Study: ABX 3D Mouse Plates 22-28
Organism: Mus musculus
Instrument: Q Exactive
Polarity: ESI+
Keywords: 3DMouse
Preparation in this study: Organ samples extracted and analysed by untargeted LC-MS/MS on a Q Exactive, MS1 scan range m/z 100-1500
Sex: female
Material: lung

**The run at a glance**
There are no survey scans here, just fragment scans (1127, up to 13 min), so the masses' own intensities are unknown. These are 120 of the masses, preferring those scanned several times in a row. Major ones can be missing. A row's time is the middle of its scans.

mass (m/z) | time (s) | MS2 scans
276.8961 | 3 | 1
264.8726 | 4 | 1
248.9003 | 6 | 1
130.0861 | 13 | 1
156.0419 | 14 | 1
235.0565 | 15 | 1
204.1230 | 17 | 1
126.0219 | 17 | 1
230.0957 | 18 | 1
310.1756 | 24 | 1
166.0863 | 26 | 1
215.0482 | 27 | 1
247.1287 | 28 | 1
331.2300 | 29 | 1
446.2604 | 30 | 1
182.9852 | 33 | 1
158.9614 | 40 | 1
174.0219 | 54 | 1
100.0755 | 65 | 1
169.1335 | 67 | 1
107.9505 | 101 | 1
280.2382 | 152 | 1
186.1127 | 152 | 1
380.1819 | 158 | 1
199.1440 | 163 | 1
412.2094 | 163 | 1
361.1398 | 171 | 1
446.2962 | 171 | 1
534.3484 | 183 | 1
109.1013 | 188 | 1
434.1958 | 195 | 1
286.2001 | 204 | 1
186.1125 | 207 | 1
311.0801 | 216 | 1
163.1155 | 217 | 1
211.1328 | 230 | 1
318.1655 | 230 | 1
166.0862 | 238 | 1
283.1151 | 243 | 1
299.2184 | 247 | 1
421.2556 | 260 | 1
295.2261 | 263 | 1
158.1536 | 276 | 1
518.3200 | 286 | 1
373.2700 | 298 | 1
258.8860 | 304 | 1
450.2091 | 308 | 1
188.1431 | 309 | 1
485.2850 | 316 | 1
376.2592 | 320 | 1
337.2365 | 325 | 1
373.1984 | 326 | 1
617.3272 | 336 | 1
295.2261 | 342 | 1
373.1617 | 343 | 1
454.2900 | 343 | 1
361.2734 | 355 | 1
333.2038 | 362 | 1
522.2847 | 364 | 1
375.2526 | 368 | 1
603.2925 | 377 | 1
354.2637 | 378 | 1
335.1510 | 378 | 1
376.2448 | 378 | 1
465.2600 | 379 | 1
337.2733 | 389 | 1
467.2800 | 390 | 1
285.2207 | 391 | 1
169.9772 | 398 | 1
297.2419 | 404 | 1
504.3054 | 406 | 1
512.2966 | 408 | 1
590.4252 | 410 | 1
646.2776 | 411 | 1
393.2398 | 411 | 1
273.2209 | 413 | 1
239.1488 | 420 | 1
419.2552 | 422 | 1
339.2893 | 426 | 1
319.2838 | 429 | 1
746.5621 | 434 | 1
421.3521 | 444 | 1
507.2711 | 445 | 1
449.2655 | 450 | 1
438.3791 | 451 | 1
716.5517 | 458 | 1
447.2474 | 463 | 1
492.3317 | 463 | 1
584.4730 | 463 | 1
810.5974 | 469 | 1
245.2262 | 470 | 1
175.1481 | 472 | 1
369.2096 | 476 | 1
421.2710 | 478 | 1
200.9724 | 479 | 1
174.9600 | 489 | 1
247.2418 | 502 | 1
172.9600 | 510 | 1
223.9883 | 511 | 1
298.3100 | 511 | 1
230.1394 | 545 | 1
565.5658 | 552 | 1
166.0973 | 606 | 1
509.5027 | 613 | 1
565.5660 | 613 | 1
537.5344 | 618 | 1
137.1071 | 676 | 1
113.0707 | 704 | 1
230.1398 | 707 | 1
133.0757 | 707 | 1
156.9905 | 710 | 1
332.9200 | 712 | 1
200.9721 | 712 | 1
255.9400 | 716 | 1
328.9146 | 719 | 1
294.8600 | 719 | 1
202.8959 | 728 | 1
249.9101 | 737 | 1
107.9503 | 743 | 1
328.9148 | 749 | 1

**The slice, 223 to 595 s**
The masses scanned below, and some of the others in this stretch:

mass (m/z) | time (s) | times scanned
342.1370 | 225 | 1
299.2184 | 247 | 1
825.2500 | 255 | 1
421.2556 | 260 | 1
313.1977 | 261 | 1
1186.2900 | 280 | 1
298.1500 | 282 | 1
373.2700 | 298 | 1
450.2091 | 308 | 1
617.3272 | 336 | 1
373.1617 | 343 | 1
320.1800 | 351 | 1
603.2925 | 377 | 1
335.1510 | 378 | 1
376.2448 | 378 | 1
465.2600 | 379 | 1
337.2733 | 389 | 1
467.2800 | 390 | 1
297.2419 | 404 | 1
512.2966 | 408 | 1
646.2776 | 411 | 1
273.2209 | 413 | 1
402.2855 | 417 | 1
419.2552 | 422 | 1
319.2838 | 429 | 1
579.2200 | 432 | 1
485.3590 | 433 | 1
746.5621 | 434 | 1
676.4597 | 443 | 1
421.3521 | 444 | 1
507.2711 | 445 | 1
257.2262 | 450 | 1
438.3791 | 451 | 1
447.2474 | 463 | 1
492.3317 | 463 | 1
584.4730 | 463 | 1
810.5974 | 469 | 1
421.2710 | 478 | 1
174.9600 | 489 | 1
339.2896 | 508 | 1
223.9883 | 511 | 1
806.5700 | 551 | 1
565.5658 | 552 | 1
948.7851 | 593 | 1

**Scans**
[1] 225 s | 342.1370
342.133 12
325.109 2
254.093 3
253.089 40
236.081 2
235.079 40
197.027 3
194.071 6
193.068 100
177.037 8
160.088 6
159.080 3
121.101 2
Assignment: Tentative formulas, best first: C16H24NO5S+ 0.48. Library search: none.

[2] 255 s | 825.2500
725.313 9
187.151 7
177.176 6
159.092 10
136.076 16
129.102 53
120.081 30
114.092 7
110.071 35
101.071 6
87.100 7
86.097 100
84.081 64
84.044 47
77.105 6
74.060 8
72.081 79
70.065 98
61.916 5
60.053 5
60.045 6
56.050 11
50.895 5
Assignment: Fragments with one fitting formula: 159.092 C10H11N2+, 136.076 C8H10NO+, 129.102 C6H13N2O+, 120.081 C8H10N+, 114.092 C6H12NO+, 110.071 C5H8N3+, 101.071 C4H9N2O+, 86.097 C5H12N+, 84.081 C5H10N+, 84.044 C4H6NO+, 74.060 C3H8NO+, 72.081 C4H10N+, 70.065 C4H8N+, 60.045 C2H6NO+, 56.050 C3H6N+. Formula: undetermined. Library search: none.

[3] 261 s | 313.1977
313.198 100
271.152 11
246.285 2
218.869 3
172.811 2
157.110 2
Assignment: C15H30NaO5+; most likely C15H30O5 as [M+Na]+. No structure assigned. This ion alone may not settle the call. Confidence 0.84.
Peaks:
m/z 313.198 precursor
m/z 271.152 C12H24NaO5+ (C3H6 lost)

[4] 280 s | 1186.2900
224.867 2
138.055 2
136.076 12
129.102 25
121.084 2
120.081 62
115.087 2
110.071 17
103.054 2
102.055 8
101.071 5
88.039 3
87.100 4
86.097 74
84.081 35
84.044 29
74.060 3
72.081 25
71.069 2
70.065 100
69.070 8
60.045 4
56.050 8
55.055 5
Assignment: Fragments with one fitting formula: 136.076 C8H10NO+, 129.102 C6H13N2O+, 120.081 C8H10N+, 110.071 C5H8N3+, 102.055 C4H8NO2+, 86.097 C5H12N+, 84.081 C5H10N+, 84.044 C4H6NO+, 72.081 C4H10N+, 70.065 C4H8N+, 69.070 C5H9+, 56.050 C3H6N+. Formula: undetermined. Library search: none.

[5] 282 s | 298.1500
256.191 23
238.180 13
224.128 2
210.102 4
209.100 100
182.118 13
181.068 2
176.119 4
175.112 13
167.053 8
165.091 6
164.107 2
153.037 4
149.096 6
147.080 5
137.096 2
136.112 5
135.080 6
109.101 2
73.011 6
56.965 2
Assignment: Formula: undetermined. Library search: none.

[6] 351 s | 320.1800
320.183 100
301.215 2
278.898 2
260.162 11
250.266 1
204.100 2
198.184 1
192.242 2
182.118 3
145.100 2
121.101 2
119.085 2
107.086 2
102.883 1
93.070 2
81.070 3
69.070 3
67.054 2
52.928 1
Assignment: Fragments with one fitting formula: 121.101 C9H13+, 119.085 C9H11+, 107.086 C8H11+, 93.070 C7H9+, 81.070 C6H9+, 69.070 C5H9+, 67.054 C5H7+. Formula: undetermined. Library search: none.

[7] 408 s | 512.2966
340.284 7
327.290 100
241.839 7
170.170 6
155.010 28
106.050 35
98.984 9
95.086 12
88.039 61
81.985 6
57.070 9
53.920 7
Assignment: A weak lead: LPS 17:0, C23H46NO9P, [M+H]+. Confidence 0.56.
Peaks:
m/z 340.284 C20H38NO3+ (C3H9O6P lost)
m/z 327.290 C20H39O3+ (C3H8NO6P lost)
m/z 155.010 C3H8O5P+
m/z 106.050 C3H8NO3+
m/z 98.984 H4O4P+
m/z 95.086 C7H11+
m/z 88.039 C3H6NO2+
m/z 57.070 C4H9+

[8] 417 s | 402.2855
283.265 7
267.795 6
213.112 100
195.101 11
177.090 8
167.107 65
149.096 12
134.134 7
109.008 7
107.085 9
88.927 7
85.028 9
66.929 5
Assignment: Ion formula probably C21H40NO6+. Confidence 0.66.
Peaks:
m/z 213.112 C11H17O4+ (C10H23NO2 lost)
m/z 195.101 C11H15O3+
m/z 177.090 C11H13O2+
m/z 167.107 C10H15O2+
m/z 149.096 C10H13O+
m/z 107.085 C8H11+
m/z 85.028 C4H5O2+

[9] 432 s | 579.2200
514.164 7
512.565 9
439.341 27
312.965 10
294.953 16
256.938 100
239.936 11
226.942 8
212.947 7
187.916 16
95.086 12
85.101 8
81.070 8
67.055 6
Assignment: Fragments with one fitting formula: 95.086 C7H11+, 85.101 C6H13+, 81.070 C6H9+. Formula: undetermined. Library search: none.

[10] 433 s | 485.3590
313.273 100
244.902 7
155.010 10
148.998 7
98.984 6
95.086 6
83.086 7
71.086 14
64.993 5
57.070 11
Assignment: Fragments with one fitting formula: 95.086 C7H11+, 83.086 C6H11+, 71.086 C5H11+, 57.070 C4H9+. Tentative formulas, best first: C26H49N2O6+ 0.20. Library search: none.

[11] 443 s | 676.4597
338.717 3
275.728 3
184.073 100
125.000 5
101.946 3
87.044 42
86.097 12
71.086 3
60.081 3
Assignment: Fragments with one fitting formula: 87.044 C4H7O2+, 86.097 C5H12N+. Tentative formulas, best first: C33H67NNaO11+ 0.25. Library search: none.

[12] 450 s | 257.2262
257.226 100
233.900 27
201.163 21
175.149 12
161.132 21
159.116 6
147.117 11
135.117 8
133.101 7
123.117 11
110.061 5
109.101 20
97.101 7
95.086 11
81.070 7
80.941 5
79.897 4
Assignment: Ion formula C19H29+; adduct and structure open. Confidence 0.97.
Peaks:
m/z 257.226 precursor
m/z 201.163 C15H21+ (C4H8 lost)
m/z 175.149 C13H19+ (C6H10 lost)
m/z 161.132 C12H17+ (C7H12 lost)
m/z 159.116 C12H15+ (C7H14 lost)
m/z 147.117 C11H15+ (C8H14 lost)
m/z 135.117 C10H15+ (C9H14 lost)
m/z 133.101 C10H13+ (C9H16 lost)
m/z 123.117 C9H15+ (C10H14 lost)
m/z 109.101 C8H13+ (C11H16 lost)
m/z 97.101 C7H13+ (C12H16 lost)
m/z 95.086 C7H11+ (C12H18 lost)
m/z 81.070 C6H9+ (C13H20 lost)

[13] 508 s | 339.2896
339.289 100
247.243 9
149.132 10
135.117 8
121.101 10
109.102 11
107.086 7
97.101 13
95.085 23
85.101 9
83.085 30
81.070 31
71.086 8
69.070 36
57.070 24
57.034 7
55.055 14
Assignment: A weak lead: MG 18:1, C21H40O4, [M+H-H2O]+. Confidence 0.54.
Peaks:
m/z 339.289 precursor
m/z 149.132 C11H17+ (C10H22O3 lost)
m/z 135.117 C10H15+
m/z 121.101 C9H13+
m/z 109.102 C8H13+
m/z 107.086 C8H11+
m/z 97.101 C7H13+
m/z 95.085 C7H11+
m/z 85.101 C6H13+
m/z 83.085 C6H11+
m/z 81.070 C6H9+
m/z 71.086 C5H11+
m/z 69.070 C5H9+
m/z 57.070 C4H9+
m/z 57.034 C3H5O+
m/z 55.055 C4H7+

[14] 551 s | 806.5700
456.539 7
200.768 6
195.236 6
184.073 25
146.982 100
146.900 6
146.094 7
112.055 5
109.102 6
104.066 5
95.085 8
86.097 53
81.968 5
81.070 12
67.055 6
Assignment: Ion formula probably C44H82NNaO8P+. Confidence 0.60. Likely class: Glycerophospholipids.
Peaks:
m/z 146.982 C2H5NaO4P+
m/z 146.094 C8H13NNa+
m/z 109.102 C8H13+
m/z 95.085 C7H11+
m/z 86.097 C5H12N+
m/z 81.070 C6H9+
m/z 67.055 C5H7+

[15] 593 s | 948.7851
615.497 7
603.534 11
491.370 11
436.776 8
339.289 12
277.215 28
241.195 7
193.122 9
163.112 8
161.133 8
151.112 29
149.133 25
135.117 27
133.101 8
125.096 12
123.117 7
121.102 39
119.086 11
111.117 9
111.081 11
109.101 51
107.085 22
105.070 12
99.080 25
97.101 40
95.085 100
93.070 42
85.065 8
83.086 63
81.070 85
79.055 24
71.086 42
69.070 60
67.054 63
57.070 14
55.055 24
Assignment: Fragments with one fitting formula: 163.112 C11H15O+, 161.133 C12H17+, 151.112 C10H15O+, 149.133 C11H17+, 135.117 C10H15+, 133.101 C10H13+, 125.096 C8H13O+, 123.117 C9H15+, 121.102 C9H13+, 119.086 C9H11+, 111.117 C8H15+, 111.081 C7H11O+, 109.101 C8H13+, 107.085 C8H11+, 105.070 C8H9+, 99.080 C6H11O+, 97.101 C7H13+, 95.085 C7H11+, 93.070 C7H9+, 85.065 C5H9O+, 83.086 C6H11+, 81.070 C6H9+, 79.055 C6H7+, 71.086 C5H11+, 69.070 C5H9+, 67.054 C5H7+, 57.070 C4H9+, 55.055 C4H7+. Formula: undetermined. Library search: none.

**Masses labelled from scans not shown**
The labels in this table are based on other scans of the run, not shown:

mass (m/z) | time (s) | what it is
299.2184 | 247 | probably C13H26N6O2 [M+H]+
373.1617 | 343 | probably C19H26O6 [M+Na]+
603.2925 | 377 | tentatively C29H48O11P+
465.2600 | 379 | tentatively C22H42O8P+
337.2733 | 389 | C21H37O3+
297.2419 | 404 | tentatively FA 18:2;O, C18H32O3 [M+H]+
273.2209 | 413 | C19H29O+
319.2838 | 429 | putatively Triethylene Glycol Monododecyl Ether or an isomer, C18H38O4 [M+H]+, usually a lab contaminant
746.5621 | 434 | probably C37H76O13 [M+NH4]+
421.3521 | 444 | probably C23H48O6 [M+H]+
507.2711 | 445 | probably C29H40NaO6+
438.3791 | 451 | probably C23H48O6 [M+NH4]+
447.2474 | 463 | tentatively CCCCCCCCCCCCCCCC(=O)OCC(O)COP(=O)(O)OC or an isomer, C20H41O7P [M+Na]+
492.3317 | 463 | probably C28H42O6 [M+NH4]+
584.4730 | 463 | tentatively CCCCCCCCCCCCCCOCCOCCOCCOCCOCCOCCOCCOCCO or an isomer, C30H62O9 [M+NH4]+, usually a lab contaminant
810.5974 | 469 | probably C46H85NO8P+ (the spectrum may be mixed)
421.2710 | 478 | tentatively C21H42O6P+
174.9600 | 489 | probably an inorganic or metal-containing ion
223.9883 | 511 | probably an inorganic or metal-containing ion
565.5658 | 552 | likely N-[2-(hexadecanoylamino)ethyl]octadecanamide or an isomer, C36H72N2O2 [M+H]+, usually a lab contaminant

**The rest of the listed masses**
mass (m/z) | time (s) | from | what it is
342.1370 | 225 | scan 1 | unknown
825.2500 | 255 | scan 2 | unknown
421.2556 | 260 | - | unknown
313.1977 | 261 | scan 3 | probably C15H30O5 [M+Na]+
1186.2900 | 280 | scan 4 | unknown
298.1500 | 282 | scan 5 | unknown
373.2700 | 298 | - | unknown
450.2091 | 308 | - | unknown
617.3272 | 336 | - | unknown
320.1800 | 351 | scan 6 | unknown
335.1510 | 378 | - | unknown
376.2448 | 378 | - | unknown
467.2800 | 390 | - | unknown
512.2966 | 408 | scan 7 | tentatively LPS 17:0, C23H46NO9P [M+H]+
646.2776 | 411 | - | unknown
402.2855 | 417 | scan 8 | tentatively C21H40NO6+
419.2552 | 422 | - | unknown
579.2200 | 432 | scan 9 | unknown
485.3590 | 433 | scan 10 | unknown
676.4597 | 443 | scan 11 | unknown
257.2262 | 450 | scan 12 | C19H29+
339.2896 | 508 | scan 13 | tentatively MG 18:1, C21H40O4 [M+H-H2O]+
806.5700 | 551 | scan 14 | tentatively C44H82NNaO8P+
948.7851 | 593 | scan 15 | unknown